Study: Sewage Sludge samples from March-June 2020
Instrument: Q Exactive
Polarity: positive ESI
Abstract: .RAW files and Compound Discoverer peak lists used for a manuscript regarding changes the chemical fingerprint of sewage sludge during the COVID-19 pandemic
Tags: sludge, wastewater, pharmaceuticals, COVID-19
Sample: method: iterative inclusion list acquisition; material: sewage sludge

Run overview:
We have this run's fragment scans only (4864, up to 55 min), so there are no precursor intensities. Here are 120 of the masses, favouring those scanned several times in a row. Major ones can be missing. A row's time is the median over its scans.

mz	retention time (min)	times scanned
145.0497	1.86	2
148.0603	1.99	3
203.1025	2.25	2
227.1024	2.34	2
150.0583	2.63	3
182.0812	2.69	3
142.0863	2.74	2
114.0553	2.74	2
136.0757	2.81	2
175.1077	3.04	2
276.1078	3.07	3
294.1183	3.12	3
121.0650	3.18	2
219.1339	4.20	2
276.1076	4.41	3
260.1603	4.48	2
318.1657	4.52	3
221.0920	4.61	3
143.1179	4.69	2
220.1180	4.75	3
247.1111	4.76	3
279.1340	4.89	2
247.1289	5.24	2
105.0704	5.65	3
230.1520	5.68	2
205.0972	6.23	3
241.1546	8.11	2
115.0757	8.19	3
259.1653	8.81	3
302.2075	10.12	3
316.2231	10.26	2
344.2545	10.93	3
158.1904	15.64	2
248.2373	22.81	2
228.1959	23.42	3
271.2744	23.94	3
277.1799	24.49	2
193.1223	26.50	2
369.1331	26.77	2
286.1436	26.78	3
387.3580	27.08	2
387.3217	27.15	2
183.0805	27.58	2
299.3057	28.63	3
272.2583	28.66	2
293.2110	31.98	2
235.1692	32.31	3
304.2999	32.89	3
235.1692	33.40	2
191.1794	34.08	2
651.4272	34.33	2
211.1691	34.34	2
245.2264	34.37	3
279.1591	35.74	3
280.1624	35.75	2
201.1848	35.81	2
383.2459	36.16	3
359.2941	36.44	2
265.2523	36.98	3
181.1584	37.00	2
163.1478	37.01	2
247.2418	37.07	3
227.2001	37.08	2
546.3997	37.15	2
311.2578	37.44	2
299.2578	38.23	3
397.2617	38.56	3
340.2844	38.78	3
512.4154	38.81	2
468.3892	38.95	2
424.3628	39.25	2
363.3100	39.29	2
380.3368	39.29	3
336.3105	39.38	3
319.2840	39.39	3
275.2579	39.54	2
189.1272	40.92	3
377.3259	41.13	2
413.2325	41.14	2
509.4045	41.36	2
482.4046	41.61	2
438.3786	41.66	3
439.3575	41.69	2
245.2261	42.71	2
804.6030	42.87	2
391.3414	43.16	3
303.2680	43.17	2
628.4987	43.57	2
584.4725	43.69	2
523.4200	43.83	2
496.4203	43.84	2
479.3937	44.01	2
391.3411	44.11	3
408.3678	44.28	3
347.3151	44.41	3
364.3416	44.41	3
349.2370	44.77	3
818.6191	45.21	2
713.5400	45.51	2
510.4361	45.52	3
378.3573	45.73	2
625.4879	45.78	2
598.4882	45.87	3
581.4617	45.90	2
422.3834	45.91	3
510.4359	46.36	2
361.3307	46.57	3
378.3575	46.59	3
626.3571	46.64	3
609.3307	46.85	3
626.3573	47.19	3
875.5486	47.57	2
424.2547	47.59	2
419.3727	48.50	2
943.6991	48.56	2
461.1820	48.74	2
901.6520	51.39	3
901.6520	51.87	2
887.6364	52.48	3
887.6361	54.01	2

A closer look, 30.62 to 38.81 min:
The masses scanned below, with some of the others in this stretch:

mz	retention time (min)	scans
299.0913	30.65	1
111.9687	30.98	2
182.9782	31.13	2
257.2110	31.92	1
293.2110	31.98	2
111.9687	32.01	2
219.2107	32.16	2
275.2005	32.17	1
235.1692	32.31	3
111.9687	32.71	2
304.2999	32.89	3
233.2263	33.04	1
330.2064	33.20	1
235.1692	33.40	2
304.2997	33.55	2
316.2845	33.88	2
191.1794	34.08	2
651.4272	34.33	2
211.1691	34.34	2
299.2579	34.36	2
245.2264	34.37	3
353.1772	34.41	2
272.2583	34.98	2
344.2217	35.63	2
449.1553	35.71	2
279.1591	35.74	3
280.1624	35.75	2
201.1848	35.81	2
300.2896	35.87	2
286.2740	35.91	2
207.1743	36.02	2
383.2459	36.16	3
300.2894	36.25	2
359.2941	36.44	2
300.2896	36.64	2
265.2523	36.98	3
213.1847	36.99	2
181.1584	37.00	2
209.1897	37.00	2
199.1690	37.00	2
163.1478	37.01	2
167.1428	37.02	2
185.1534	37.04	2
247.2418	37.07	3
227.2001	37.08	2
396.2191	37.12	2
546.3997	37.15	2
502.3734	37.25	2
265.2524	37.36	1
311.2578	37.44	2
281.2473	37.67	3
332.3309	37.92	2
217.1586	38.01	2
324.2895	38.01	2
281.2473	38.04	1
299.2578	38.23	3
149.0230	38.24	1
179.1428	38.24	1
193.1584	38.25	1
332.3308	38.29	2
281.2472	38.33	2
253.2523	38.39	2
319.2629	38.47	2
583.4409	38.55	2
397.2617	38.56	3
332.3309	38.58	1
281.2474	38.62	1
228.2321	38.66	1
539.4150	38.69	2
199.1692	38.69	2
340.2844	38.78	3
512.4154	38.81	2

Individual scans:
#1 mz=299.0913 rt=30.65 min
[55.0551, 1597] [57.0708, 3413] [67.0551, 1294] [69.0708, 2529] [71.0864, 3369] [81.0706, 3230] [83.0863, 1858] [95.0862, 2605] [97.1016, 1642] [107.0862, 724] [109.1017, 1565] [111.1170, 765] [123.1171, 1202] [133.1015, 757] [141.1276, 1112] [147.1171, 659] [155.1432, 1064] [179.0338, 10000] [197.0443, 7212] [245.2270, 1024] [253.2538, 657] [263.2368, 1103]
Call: The ion is C17H15O5+. Confidence 0.94.
Peaks: 197.0443: C9H9O5+ (loss of C8H6) | 179.0338: C9H7O4+ (loss of C8H8O) | 81.0706: C6H9+ | 69.0708: C5H9+ | 67.0551: C5H7+ | 55.0551: C4H7+
Possible structures for C17H14O5 [M+H]+ (probability): Isoneobavachalcone, COc1cc(O)c(C=O)cc1C(=O)C=Cc1ccc(O)cc1 0.07 | COc1cc(O)c(C(=O)C=Cc2ccc(O)cc2)cc1C=O 0.06 | none of these 0.87

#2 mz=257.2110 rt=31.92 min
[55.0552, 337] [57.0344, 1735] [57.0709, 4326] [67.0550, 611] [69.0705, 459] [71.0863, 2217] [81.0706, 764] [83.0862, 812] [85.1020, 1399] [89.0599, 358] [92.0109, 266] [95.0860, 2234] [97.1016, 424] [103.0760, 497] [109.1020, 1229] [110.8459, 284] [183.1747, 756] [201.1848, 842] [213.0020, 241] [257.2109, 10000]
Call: C15H30O4, seen as [M+H-H2O]+: MG 12:0. The spectrum gives chain length, not branching or attachment site. Belongs to monoacylglycerol.
Peaks: 257.2109: C15H29O3+ precursor | 201.1848: C12H25O2+ (loss of C3H4O) | 183.1747: C12H23O+ (loss of C3H6O2) | 109.1020: C8H13+ (loss of C7H16O3) | 103.0760: C5H11O2+ (loss of C10H18O) | 97.1016: C7H13+ (loss of C8H16O3) | 95.0860: C7H11+ (loss of C8H18O3) | 85.1020: C6H13+ (loss of C9H16O3) | 83.0862: C6H11+ (loss of C9H18O3) | 81.0706: C6H9+ (loss of C9H20O3) | 71.0863: C5H11+ (loss of C10H18O3) | 69.0705: C5H9+ (loss of C10H20O3) | 67.0550: C5H7+ (loss of C10H22O3) | 57.0709: C4H9+ | 57.0344: C3H5O+ | 55.0552: C4H7+

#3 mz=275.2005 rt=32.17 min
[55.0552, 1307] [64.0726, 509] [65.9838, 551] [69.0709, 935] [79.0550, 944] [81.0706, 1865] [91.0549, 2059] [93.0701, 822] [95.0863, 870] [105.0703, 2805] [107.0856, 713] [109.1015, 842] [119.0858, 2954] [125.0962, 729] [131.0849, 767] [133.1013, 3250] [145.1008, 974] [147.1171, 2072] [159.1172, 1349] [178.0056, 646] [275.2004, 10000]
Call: The ion is C18H27O2+. Confidence 1.00. Class: Fatty Acyls.
Peaks: 275.2004: C18H27O2+ precursor | 159.1172: C12H15+ (loss of C6H12O2) | 147.1171: C11H15+ (loss of C7H12O2) | 145.1008: C11H13+ (loss of C7H14O2) | 133.1013: C10H13+ (loss of C8H14O2) | 125.0962: C8H13O+ (loss of C10H14O) | 119.0858: C9H11+ (loss of C9H16O2) | 109.1015: C8H13+ (loss of C10H14O2) | 107.0856: C8H11+ (loss of C10H16O2) | 105.0703: C8H9+ (loss of C10H18O2) | 95.0863: C7H11+ (loss of C11H16O2) | 93.0701: C7H9+ (loss of C11H18O2) | 91.0549: C7H7+ (loss of C11H20O2) | 81.0706: C6H9+ (loss of C12H18O2) | 79.0550: C6H7+ (loss of C12H20O2) | 69.0709: C5H9+ | 55.0552: C4H7+

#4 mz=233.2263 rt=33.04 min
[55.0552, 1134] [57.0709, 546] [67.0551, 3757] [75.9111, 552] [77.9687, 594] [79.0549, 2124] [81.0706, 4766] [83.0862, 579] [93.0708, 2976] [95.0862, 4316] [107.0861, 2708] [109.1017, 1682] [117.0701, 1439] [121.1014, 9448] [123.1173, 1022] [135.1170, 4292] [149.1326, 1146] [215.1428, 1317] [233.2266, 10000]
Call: The ion is C17H29+. Confidence 1.00.
Peaks: 233.2266: C17H29+ precursor | 149.1326: C11H17+ (loss of C6H12) | 135.1170: C10H15+ (loss of C7H14) | 123.1173: C9H15+ (loss of C8H14) | 121.1014: C9H13+ (loss of C8H16) | 109.1017: C8H13+ (loss of C9H16) | 107.0861: C8H11+ (loss of C9H18) | 95.0862: C7H11+ (loss of C10H18) | 93.0708: C7H9+ (loss of C10H20) | 83.0862: C6H11+ (loss of C11H18) | 81.0706: C6H9+ (loss of C11H20) | 79.0549: C6H7+ (loss of C11H22) | 67.0551: C5H7+ (loss of C12H22) | 57.0709: C4H9+ (loss of C13H20) | 55.0552: C4H7+ (loss of C13H22)

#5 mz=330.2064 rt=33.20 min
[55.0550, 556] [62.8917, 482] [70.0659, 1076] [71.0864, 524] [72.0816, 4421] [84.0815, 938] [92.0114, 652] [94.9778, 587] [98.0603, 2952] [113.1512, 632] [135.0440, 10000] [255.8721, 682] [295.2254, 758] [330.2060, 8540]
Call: Likely formula C20H27NO3 ([M+H]+, ion C20H28NO3+). Confidence 0.95. Class: Benzodioxoles.
Peaks: 330.2060: C20H28NO3+ precursor | 135.0440: C8H7O2+ (loss of C12H21NO) | 98.0603: C5H8NO+ | 84.0815: C5H10N+ | 72.0816: C4H10N+ | 71.0864: C5H11+ | 70.0659: C4H8N+ | 55.0550: C4H7+

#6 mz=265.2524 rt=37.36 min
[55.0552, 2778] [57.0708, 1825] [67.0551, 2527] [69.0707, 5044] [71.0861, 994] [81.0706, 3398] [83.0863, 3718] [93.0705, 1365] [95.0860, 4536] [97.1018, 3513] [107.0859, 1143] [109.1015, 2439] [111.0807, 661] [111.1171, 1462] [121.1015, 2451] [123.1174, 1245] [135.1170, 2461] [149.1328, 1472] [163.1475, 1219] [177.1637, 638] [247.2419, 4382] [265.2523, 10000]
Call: Likely formula C18H34O2 ([M+H-H2O]+, ion C18H33O+). Confidence 0.93. Class: Fatty Acyls.
Peaks: 265.2523: C18H33O+ precursor | 177.1637: C13H21+ (loss of C5H12O) | 149.1328: C11H17+ (loss of C7H16O) | 135.1170: C10H15+ (loss of C8H18O) | 123.1174: C9H15+ (loss of C9H18O) | 121.1015: C9H13+ (loss of C9H20O) | 111.1171: C8H15+ (loss of C10H18O) | 111.0807: C7H11O+ (loss of C11H22) | 109.1015: C8H13+ (loss of C10H20O) | 107.0859: C8H11+ (loss of C10H22O) | 97.1018: C7H13+ (loss of C11H20O) | 95.0860: C7H11+ (loss of C11H22O) | 93.0705: C7H9+ (loss of C11H24O) | 83.0863: C6H11+ (loss of C12H22O) | 81.0706: C6H9+ (loss of C12H24O) | 71.0861: C5H11+ (loss of C13H22O) | 69.0707: C5H9+ (loss of C13H24O) | 67.0551: C5H7+ (loss of C13H26O) | 57.0708: C4H9+ | 55.0552: C4H7+

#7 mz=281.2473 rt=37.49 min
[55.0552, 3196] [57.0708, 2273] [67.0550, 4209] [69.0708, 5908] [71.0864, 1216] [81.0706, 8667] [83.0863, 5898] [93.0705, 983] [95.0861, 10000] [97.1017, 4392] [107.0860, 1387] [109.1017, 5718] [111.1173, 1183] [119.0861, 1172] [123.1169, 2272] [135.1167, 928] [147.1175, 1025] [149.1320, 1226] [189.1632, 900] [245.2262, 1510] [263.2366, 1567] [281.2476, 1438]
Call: The ion is C18H33O2+. Confidence 1.00. Class: Fatty Acyls.
Peaks: 281.2476: C18H33O2+ precursor | 147.1175: C11H15+ | 135.1167: C10H15+ (loss of C8H18O2) | 123.1169: C9H15+ (loss of C9H18O2) | 119.0861: C9H11+ | 111.1173: C8H15+ (loss of C10H18O2) | 109.1017: C8H13+ (loss of C10H20O2) | 107.0860: C8H11+ (loss of C10H22O2) | 97.1017: C7H13+ (loss of C11H20O2) | 95.0861: C7H11+ (loss of C11H22O2) | 93.0705: C7H9+ (loss of C11H24O2) | 83.0863: C6H11+ (loss of C12H22O2) | 81.0706: C6H9+ | 71.0864: C5H11+ | 69.0708: C5H9+ | 67.0550: C5H7+ | 57.0708: C4H9+ | 55.0552: C4H7+

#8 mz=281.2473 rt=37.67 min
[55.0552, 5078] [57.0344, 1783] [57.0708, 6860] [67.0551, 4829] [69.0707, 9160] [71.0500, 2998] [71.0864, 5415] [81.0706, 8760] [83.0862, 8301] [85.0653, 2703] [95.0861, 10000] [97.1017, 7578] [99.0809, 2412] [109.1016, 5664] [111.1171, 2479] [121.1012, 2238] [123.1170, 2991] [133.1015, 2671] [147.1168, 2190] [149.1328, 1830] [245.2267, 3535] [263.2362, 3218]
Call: The ion is C18H33O2+. Confidence 1.00. Class: Fatty Acyls.
Peaks: 245.2267: C18H29+ (loss of 2 H2O) | 149.1328: C11H17+ (loss of C7H16O2) | 147.1168: C11H15+ | 133.1015: C10H13+ | 123.1170: C9H15+ (loss of C9H18O2) | 121.1012: C9H13+ (loss of C9H20O2) | 111.1171: C8H15+ (loss of C10H18O2) | 109.1016: C8H13+ (loss of C10H20O2) | 99.0809: C6H11O+ (loss of C12H22O) | 97.1017: C7H13+ (loss of C11H20O2) | 95.0861: C7H11+ (loss of C11H22O2) | 85.0653: C5H9O+ (loss of C13H24O) | 83.0862: C6H11+ (loss of C12H22O2) | 81.0706: C6H9+ | 71.0864: C5H11+ | 71.0500: C4H7O+ | 69.0707: C5H9+ | 67.0551: C5H7+ | 57.0708: C4H9+ | 57.0344: C3H5O+ | 55.0552: C4H7+

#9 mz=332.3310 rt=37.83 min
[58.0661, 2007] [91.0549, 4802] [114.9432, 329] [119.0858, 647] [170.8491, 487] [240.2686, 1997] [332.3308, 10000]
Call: [M]+ of C23H42N: Benzyl-dimethyl-tetradecylammonium, CCCCCCCCCCCCCC[N+](C)(C)Cc1ccccc1, or an isomer much like it. Confidence 0.95. Class: Benzene and substituted derivatives.
Peaks: 332.3308: C23H42N+ precursor | 240.2686: C16H34N+ (loss of C7H8) | 119.0858: C9H11+ | 91.0549: C7H7+ | 58.0661: C3H8N+

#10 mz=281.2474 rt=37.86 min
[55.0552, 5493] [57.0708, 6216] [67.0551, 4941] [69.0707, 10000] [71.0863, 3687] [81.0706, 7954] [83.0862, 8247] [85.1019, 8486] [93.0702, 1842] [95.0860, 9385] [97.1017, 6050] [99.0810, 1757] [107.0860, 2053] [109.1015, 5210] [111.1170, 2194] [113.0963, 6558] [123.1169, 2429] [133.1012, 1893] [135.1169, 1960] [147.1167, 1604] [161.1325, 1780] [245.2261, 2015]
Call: The ion is C18H33O2+. Confidence 1.00. Class: Fatty Acyls.
Peaks: 147.1167: C11H15+ | 135.1169: C10H15+ (loss of C8H18O2) | 133.1012: C10H13+ | 123.1169: C9H15+ (loss of C9H18O2) | 113.0963: C7H13O+ (loss of C11H20O) | 111.1170: C8H15+ (loss of C10H18O2) | 109.1015: C8H13+ (loss of C10H20O2) | 107.0860: C8H11+ (loss of C10H22O2) | 99.0810: C6H11O+ (loss of C12H22O) | 97.1017: C7H13+ (loss of C11H20O2) | 95.0860: C7H11+ (loss of C11H22O2) | 93.0702: C7H9+ (loss of C11H24O2) | 85.1019: C6H13+ (loss of C12H20O2) | 83.0862: C6H11+ (loss of C12H22O2) | 81.0706: C6H9+ | 71.0863: C5H11+ | 69.0707: C5H9+ | 67.0551: C5H7+ | 57.0708: C4H9+ | 55.0552: C4H7+

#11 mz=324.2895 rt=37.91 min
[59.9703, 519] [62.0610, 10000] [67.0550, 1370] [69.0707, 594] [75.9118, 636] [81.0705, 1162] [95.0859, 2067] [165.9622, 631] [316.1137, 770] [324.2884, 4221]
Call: Fragments are those of a N-acylethanolamine. Mass fits NAE 18:2, C20H37NO2, as [M+H]+. The chain is known only by its carbons and double bonds.
Peaks: 324.2884: C20H38NO2+ precursor | 95.0859: C7H11+ | 81.0705: C6H9+ | 69.0707: C5H9+ | 67.0550: C5H7+ | 62.0610: C2H8NO+

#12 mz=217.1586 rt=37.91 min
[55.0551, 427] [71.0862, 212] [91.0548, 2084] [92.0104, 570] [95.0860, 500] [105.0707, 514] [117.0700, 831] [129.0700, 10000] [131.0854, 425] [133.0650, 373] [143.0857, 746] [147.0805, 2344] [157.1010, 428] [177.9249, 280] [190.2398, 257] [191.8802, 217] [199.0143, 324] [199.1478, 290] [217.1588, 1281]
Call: The ion is C15H21O+. Confidence 1.00. Class: Cinnamaldehydes.
Peaks: 217.1588: C15H21O+ precursor | 157.1010: C12H13+ (loss of C3H8O) | 147.0805: C10H11O+ (loss of C5H10) | 143.0857: C11H11+ (loss of C4H10O) | 131.0854: C10H11+ (loss of C5H10O) | 129.0700: C10H9+ (loss of C5H12O) | 117.0700: C9H9+ (loss of C6H12O) | 105.0707: C8H9+ (loss of C7H12O) | 95.0860: C7H11+ (loss of C8H10O) | 91.0548: C7H7+ (loss of C8H14O) | 55.0551: C4H7+ (loss of C11H14O)

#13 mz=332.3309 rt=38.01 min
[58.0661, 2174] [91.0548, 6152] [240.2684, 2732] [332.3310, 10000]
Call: [M]+ of C23H42N: Benzyl-dimethyl-tetradecylammonium, CCCCCCCCCCCCCC[N+](C)(C)Cc1ccccc1, or an isomer much like it. Confidence 0.97. Class: Benzene and substituted derivatives.
Peaks: 332.3310: C23H42N+ precursor | 91.0548: C7H7+ | 58.0661: C3H8N+

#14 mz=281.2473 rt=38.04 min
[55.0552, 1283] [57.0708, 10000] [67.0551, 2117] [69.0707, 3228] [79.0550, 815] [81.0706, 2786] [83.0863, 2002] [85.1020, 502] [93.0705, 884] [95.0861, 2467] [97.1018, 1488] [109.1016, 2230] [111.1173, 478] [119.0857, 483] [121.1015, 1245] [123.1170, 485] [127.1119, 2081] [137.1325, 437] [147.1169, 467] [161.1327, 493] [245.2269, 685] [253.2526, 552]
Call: The ion is C18H33O2+. Confidence 1.00. Class: Fatty Acyls.
Peaks: 253.2526: C17H33O+ (loss of CO) | 245.2269: C18H29+ (loss of 2 H2O) | 147.1169: C11H15+ | 137.1325: C10H17+ (loss of C8H16O2) | 127.1119: C8H15O+ (loss of C10H18O) | 123.1170: C9H15+ (loss of C9H18O2) | 121.1015: C9H13+ (loss of C9H20O2) | 119.0857: C9H11+ | 111.1173: C8H15+ (loss of C10H18O2) | 109.1016: C8H13+ (loss of C10H20O2) | 97.1018: C7H13+ (loss of C11H20O2) | 95.0861: C7H11+ (loss of C11H22O2) | 93.0705: C7H9+ (loss of C11H24O2) | 85.1020: C6H13+ (loss of C12H20O2) | 83.0863: C6H11+ (loss of C12H22O2) | 81.0706: C6H9+ | 79.0550: C6H7+ | 69.0707: C5H9+ | 67.0551: C5H7+ | 57.0708: C4H9+ | 55.0552: C4H7+

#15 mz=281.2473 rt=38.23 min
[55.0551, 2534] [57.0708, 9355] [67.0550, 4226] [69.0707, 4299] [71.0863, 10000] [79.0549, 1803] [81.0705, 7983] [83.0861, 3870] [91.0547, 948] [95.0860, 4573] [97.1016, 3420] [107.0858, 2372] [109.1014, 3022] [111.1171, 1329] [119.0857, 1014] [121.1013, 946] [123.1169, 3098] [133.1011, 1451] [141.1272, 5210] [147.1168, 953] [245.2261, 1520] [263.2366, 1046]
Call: The ion is C18H33O2+. Confidence 1.00. Class: Fatty Acyls.
Peaks: 147.1168: C11H15+ | 141.1272: C9H17O+ (loss of C9H16O) | 133.1011: C10H13+ | 123.1169: C9H15+ (loss of C9H18O2) | 121.1013: C9H13+ (loss of C9H20O2) | 119.0857: C9H11+ | 111.1171: C8H15+ (loss of C10H18O2) | 109.1014: C8H13+ (loss of C10H20O2) | 107.0858: C8H11+ (loss of C10H22O2) | 97.1016: C7H13+ (loss of C11H20O2) | 95.0860: C7H11+ (loss of C11H22O2) | 91.0547: C7H7+ | 83.0861: C6H11+ (loss of C12H22O2) | 81.0705: C6H9+ | 79.0549: C6H7+ | 71.0863: C5H11+ | 69.0707: C5H9+ | 67.0550: C5H7+ | 57.0708: C4H9+ | 55.0551: C4H7+

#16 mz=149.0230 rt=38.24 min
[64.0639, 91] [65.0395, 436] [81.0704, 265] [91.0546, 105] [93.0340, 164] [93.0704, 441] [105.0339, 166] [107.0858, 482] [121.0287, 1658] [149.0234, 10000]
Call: The ion is C8H5O3+. May be an in-source fragment. Confidence 1.00.
Peaks: 149.0234: C8H5O3+ precursor | 121.0287: C7H5O2+ (loss of CO) | 105.0339: C7H5O+ (loss of CO2) | 93.0340: C6H5O+ (loss of C2O2) | 65.0395: C5H5+ (loss of C3O3)

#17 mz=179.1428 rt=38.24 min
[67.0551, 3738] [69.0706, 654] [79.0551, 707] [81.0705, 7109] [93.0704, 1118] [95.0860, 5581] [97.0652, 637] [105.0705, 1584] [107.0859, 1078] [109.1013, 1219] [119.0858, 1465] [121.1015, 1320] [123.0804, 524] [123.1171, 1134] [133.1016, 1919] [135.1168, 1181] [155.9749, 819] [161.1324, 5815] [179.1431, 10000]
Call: The ion is C12H19O+. Confidence 1.00.
Peaks: 179.1431: C12H19O+ precursor | 161.1324: C12H17+ (loss of H2O) | 135.1168: C10H15+ (loss of C2H4O) | 133.1016: C10H13+ (loss of C2H6O) | 123.1171: C9H15+ (loss of C3H4O) | 123.0804: C8H11O+ (loss of C4H8) | 121.1015: C9H13+ (loss of C3H6O) | 119.0858: C9H11+ (loss of C3H8O) | 109.1013: C8H13+ (loss of C4H6O) | 107.0859: C8H11+ (loss of C4H8O) | 105.0705: C8H9+ (loss of C4H10O) | 97.0652: C6H9O+ (loss of C6H10) | 95.0860: C7H11+ (loss of C5H8O) | 93.0704: C7H9+ (loss of C5H10O) | 81.0705: C6H9+ (loss of C6H10O) | 79.0551: C6H7+ (loss of C6H12O) | 69.0706: C5H9+ (loss of C7H10O) | 67.0551: C5H7+ (loss of C7H12O)

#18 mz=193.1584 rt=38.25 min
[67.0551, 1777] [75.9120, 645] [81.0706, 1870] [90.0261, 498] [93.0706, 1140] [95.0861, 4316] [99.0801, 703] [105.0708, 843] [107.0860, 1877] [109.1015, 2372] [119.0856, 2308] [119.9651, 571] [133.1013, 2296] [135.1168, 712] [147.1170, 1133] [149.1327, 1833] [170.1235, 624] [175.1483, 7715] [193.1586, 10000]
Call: The ion is C13H21O+. Confidence 1.00.
Peaks: 193.1586: C13H21O+ precursor | 175.1483: C13H19+ (loss of H2O) | 149.1327: C11H17+ (loss of C2H4O) | 147.1170: C11H15+ (loss of C2H6O) | 135.1168: C10H15+ (loss of C3H6O) | 133.1013: C10H13+ (loss of C3H8O) | 119.0856: C9H11+ (loss of C4H10O) | 109.1015: C8H13+ (loss of C5H8O) | 107.0860: C8H11+ (loss of C5H10O) | 105.0708: C8H9+ (loss of C5H12O) | 99.0801: C6H11O+ (loss of C7H10) | 95.0861: C7H11+ (loss of C6H10O) | 93.0706: C7H9+ (loss of C6H12O) | 81.0706: C6H9+ (loss of C7H12O) | 67.0551: C5H7+ (loss of C8H14O)

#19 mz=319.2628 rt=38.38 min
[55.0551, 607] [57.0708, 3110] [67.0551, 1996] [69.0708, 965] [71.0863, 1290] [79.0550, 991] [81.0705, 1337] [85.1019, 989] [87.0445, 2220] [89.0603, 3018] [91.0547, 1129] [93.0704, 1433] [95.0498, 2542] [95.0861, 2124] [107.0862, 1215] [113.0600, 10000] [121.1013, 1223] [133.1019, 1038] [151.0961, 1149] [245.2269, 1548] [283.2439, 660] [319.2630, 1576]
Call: The ion is C21H35O2+. Confidence 0.98.
Peaks: 319.2630: C21H35O2+ precursor | 283.2439: C21H31+ (loss of 2 H2O) | 245.2269: C18H29+ (loss of C3H6O2) | 133.1019: C10H13+ (loss of C11H22O2) | 121.1013: C9H13+ (loss of C12H22O2) | 113.0600: C6H9O2+ | 107.0862: C8H11+ | 95.0861: C7H11+ | 95.0498: C6H7O+ | 93.0704: C7H9+ | 91.0547: C7H7+ | 87.0445: C4H7O2+ | 85.1019: C6H13+ | 81.0705: C6H9+ | 79.0550: C6H7+ | 71.0863: C5H11+ | 69.0708: C5H9+ | 67.0551: C5H7+ | 57.0708: C4H9+ | 55.0551: C4H7+

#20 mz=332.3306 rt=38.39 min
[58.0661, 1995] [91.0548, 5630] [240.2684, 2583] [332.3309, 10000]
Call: [M]+ of C23H42N: Benzyl-dimethyl-tetradecylammonium, CCCCCCCCCCCCCC[N+](C)(C)Cc1ccccc1, or an isomer much like it. Confidence 0.97. Class: Benzene and substituted derivatives.
Peaks: 332.3309: C23H42N+ precursor | 91.0548: C7H7+ | 58.0661: C3H8N+

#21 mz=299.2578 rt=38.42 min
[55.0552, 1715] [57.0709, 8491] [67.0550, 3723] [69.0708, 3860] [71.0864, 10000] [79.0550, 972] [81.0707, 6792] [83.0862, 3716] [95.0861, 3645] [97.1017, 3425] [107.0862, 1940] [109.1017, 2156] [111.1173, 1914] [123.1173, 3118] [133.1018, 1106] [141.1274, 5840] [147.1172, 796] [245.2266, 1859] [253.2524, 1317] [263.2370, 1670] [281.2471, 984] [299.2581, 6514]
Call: The ion is C18H35O3+. Confidence 1.00. Class: Fatty Acyls.
Peaks: 299.2581: C18H35O3+ precursor | 263.2370: C18H31O+ (loss of 2 H2O) | 245.2266: C18H29+ (loss of 3 H2O) | 147.1172: C11H15+ | 141.1274: C9H17O+ (loss of C9H18O2) | 133.1018: C10H13+ | 123.1173: C9H15+ (loss of C9H20O3) | 111.1173: C8H15+ (loss of C10H20O3) | 109.1017: C8H13+ (loss of C10H22O3) | 107.0862: C8H11+ | 97.1017: C7H13+ | 95.0861: C7H11+ | 83.0862: C6H11+ | 81.0707: C6H9+ | 79.0550: C6H7+ | 71.0864: C5H11+ | 69.0708: C5H9+ | 67.0550: C5H7+ | 57.0709: C4H9+ | 55.0552: C4H7+

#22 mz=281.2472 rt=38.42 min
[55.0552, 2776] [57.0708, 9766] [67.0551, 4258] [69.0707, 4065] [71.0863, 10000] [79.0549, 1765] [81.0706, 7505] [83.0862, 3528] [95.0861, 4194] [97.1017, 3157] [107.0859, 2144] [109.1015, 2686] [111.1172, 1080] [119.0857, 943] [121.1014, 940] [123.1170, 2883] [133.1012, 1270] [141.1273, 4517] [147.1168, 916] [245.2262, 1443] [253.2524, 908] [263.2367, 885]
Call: The ion is C18H33O2+. Confidence 1.00. Class: Fatty Acyls.
Peaks: 147.1168: C11H15+ | 141.1273: C9H17O+ (loss of C9H16O) | 133.1012: C10H13+ | 123.1170: C9H15+ (loss of C9H18O2) | 121.1014: C9H13+ (loss of C9H20O2) | 119.0857: C9H11+ | 111.1172: C8H15+ (loss of C10H18O2) | 109.1015: C8H13+ (loss of C10H20O2) | 107.0859: C8H11+ (loss of C10H22O2) | 97.1017: C7H13+ (loss of C11H20O2) | 95.0861: C7H11+ (loss of C11H22O2) | 83.0862: C6H11+ (loss of C12H22O2) | 81.0706: C6H9+ | 79.0549: C6H7+ | 71.0863: C5H11+ | 69.0707: C5H9+ | 67.0551: C5H7+ | 57.0708: C4H9+ | 55.0552: C4H7+

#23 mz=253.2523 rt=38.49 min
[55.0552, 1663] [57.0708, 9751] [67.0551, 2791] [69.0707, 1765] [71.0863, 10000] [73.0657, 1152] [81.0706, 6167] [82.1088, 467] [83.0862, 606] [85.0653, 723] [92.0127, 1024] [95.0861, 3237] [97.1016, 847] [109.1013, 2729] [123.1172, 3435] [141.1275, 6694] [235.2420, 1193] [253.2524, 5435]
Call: The ion is C17H33O+. Confidence 1.00. Class: Fatty Acyls.
Peaks: 253.2524: C17H33O+ precursor | 235.2420: C17H31+ (loss of H2O) | 141.1275: C9H17O+ (loss of C8H16) | 123.1172: C9H15+ (loss of C8H18O) | 109.1013: C8H13+ (loss of C9H20O) | 97.1016: C7H13+ (loss of C10H20O) | 95.0861: C7H11+ (loss of C10H22O) | 85.0653: C5H9O+ (loss of C12H24) | 83.0862: C6H11+ (loss of C11H22O) | 81.0706: C6H9+ (loss of C11H24O) | 73.0657: C4H9O+ (loss of C13H24) | 71.0863: C5H11+ (loss of C12H22O) | 69.0707: C5H9+ (loss of C12H24O) | 67.0551: C5H7+ (loss of C12H26O) | 57.0708: C4H9+ (loss of C13H24O) | 55.0552: C4H7+ (loss of C13H26O)

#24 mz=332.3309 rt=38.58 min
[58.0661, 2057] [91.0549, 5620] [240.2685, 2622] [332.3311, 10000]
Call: [M]+ of C23H42N: Benzyl-dimethyl-tetradecylammonium, CCCCCCCCCCCCCC[N+](C)(C)Cc1ccccc1, or an isomer much like it. Confidence 0.97. Class: Benzene and substituted derivatives.
Peaks: 332.3311: C23H42N+ precursor | 91.0549: C7H7+ | 58.0661: C3H8N+

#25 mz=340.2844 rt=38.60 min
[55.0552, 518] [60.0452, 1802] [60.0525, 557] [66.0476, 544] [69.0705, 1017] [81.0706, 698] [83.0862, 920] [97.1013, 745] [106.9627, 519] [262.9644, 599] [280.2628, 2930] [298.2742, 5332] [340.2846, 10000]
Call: The ion is C20H38NO3+. Confidence 1.00.
Peaks: 340.2846: C20H38NO3+ precursor | 298.2742: C18H36NO2+ (loss of C2H2O) | 97.1013: C7H13+ | 83.0862: C6H11+ | 81.0706: C6H9+ | 69.0705: C5H9+ | 60.0452: C2H6NO+ | 55.0552: C4H7+

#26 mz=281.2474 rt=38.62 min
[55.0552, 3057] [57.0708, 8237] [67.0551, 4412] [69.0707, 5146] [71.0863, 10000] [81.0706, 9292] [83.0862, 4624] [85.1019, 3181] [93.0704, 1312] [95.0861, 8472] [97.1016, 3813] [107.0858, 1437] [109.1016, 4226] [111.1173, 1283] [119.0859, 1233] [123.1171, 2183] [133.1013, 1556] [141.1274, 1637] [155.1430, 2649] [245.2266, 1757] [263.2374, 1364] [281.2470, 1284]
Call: The ion is C18H33O2+. Confidence 1.00. Class: Fatty Acyls.
Peaks: 281.2470: C18H33O2+ precursor | 263.2374: C18H31O+ (loss of H2O) | 245.2266: C18H29+ (loss of 2 H2O) | 155.1430: C10H19O+ (loss of C8H14O) | 141.1274: C9H17O+ (loss of C9H16O) | 133.1013: C10H13+ | 123.1171: C9H15+ (loss of C9H18O2) | 119.0859: C9H11+ | 111.1173: C8H15+ (loss of C10H18O2) | 109.1016: C8H13+ (loss of C10H20O2) | 107.0858: C8H11+ (loss of C10H22O2) | 97.1016: C7H13+ (loss of C11H20O2) | 95.0861: C7H11+ (loss of C11H22O2) | 93.0704: C7H9+ (loss of C11H24O2) | 85.1019: C6H13+ (loss of C12H20O2) | 83.0862: C6H11+ (loss of C12H22O2) | 81.0706: C6H9+ | 71.0863: C5H11+ | 69.0707: C5H9+ | 67.0551: C5H7+ | 57.0708: C4H9+ | 55.0552: C4H7+

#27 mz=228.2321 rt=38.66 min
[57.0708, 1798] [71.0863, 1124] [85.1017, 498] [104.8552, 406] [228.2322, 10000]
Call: The ion is C14H30NO+. Confidence 1.00.
Peaks: 228.2322: C14H30NO+ precursor | 85.1017: C6H13+ (loss of C8H17NO) | 71.0863: C5H11+ (loss of C9H19NO) | 57.0708: C4H9+ (loss of C10H21NO)

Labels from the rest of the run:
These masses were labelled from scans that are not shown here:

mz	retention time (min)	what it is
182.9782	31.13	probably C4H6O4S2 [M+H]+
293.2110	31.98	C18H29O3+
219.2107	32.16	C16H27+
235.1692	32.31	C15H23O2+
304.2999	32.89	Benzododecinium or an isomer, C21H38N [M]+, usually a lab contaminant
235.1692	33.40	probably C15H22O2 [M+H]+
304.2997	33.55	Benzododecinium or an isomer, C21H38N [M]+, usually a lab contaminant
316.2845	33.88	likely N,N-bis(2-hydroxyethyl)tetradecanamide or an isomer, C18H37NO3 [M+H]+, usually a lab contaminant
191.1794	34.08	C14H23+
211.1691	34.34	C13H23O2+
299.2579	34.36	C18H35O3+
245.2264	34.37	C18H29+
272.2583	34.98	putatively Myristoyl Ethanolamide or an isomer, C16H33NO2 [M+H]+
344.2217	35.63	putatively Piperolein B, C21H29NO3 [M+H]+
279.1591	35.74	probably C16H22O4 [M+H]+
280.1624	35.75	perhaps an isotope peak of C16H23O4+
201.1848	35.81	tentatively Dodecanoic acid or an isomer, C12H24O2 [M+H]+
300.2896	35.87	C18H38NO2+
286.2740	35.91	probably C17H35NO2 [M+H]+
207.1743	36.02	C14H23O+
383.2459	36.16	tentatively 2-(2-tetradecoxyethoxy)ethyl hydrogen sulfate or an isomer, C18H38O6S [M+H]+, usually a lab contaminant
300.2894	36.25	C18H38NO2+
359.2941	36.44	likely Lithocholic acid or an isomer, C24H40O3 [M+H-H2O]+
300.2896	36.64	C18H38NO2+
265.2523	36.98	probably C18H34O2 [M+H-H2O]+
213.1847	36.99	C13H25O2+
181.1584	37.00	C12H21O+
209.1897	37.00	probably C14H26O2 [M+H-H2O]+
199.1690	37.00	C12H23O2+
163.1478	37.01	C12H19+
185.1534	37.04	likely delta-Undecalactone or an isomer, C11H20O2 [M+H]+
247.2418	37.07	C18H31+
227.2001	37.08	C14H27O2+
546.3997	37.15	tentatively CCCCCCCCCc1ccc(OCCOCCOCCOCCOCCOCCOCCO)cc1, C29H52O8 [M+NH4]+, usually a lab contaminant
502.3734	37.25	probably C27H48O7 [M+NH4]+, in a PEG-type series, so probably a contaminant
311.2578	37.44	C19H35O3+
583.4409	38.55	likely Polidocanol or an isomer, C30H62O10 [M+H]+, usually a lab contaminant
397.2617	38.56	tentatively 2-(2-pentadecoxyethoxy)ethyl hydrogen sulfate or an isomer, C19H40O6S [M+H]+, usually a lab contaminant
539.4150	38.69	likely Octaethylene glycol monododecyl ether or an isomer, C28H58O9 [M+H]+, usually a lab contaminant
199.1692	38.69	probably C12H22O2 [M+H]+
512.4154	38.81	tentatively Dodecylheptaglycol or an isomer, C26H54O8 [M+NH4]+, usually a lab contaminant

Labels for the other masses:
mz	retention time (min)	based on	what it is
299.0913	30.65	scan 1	C17H15O5+
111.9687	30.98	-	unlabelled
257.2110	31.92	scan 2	putatively MG 12:0, C15H30O4 [M+H-H2O]+
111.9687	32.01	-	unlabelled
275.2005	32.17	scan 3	C18H27O2+
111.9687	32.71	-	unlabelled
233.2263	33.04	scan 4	C17H29+
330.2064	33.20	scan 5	probably C20H27NO3 [M+H]+
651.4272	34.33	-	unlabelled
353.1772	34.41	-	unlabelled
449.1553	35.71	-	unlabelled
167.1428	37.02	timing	probably [M+H-H2O]+ of the molecule that gives 185.1534 (likely delta-Undecalactone or an isomer)
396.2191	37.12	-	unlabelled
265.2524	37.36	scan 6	probably C18H34O2 [M+H-H2O]+
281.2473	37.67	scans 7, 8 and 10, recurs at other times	C18H33O2+ (perhaps background, or a peak's tail)
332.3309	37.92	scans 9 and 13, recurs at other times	Benzyl-dimethyl-tetradecylammonium or an isomer, C23H42N [M]+, usually a lab contaminant (perhaps background, or a peak's tail)
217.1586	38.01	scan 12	C15H21O+
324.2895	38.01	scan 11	NAE 18:2, C20H37NO2 [M+H]+
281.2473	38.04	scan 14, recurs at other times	C18H33O2+ (perhaps background, or a peak's tail)
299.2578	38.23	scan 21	C18H35O3+
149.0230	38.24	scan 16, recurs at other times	C8H5O3+ (perhaps background, or a peak's tail)
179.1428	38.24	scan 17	C12H19O+
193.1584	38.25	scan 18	C13H21O+
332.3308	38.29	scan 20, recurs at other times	Benzyl-dimethyl-tetradecylammonium or an isomer, C23H42N [M]+, usually a lab contaminant (perhaps background, or a peak's tail)
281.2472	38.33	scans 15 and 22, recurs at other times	C18H33O2+ (perhaps background, or a peak's tail)
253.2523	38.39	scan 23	C17H33O+
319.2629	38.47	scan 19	C21H35O2+
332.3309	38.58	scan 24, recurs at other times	Benzyl-dimethyl-tetradecylammonium or an isomer, C23H42N [M]+, usually a lab contaminant (perhaps background, or a peak's tail)
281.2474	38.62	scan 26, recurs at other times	C18H33O2+ (perhaps background, or a peak's tail)
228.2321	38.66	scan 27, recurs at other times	C14H30NO+ (perhaps background, or a peak's tail)
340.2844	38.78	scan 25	C20H38NO3+

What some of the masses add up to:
- At 37.04 min, 2 masses probably come from one molecule, likely delta-Undecalactone or an isomer (C11H20O2): 185.1534 [M+H]+ and 167.1428 [M+H-H2O]+.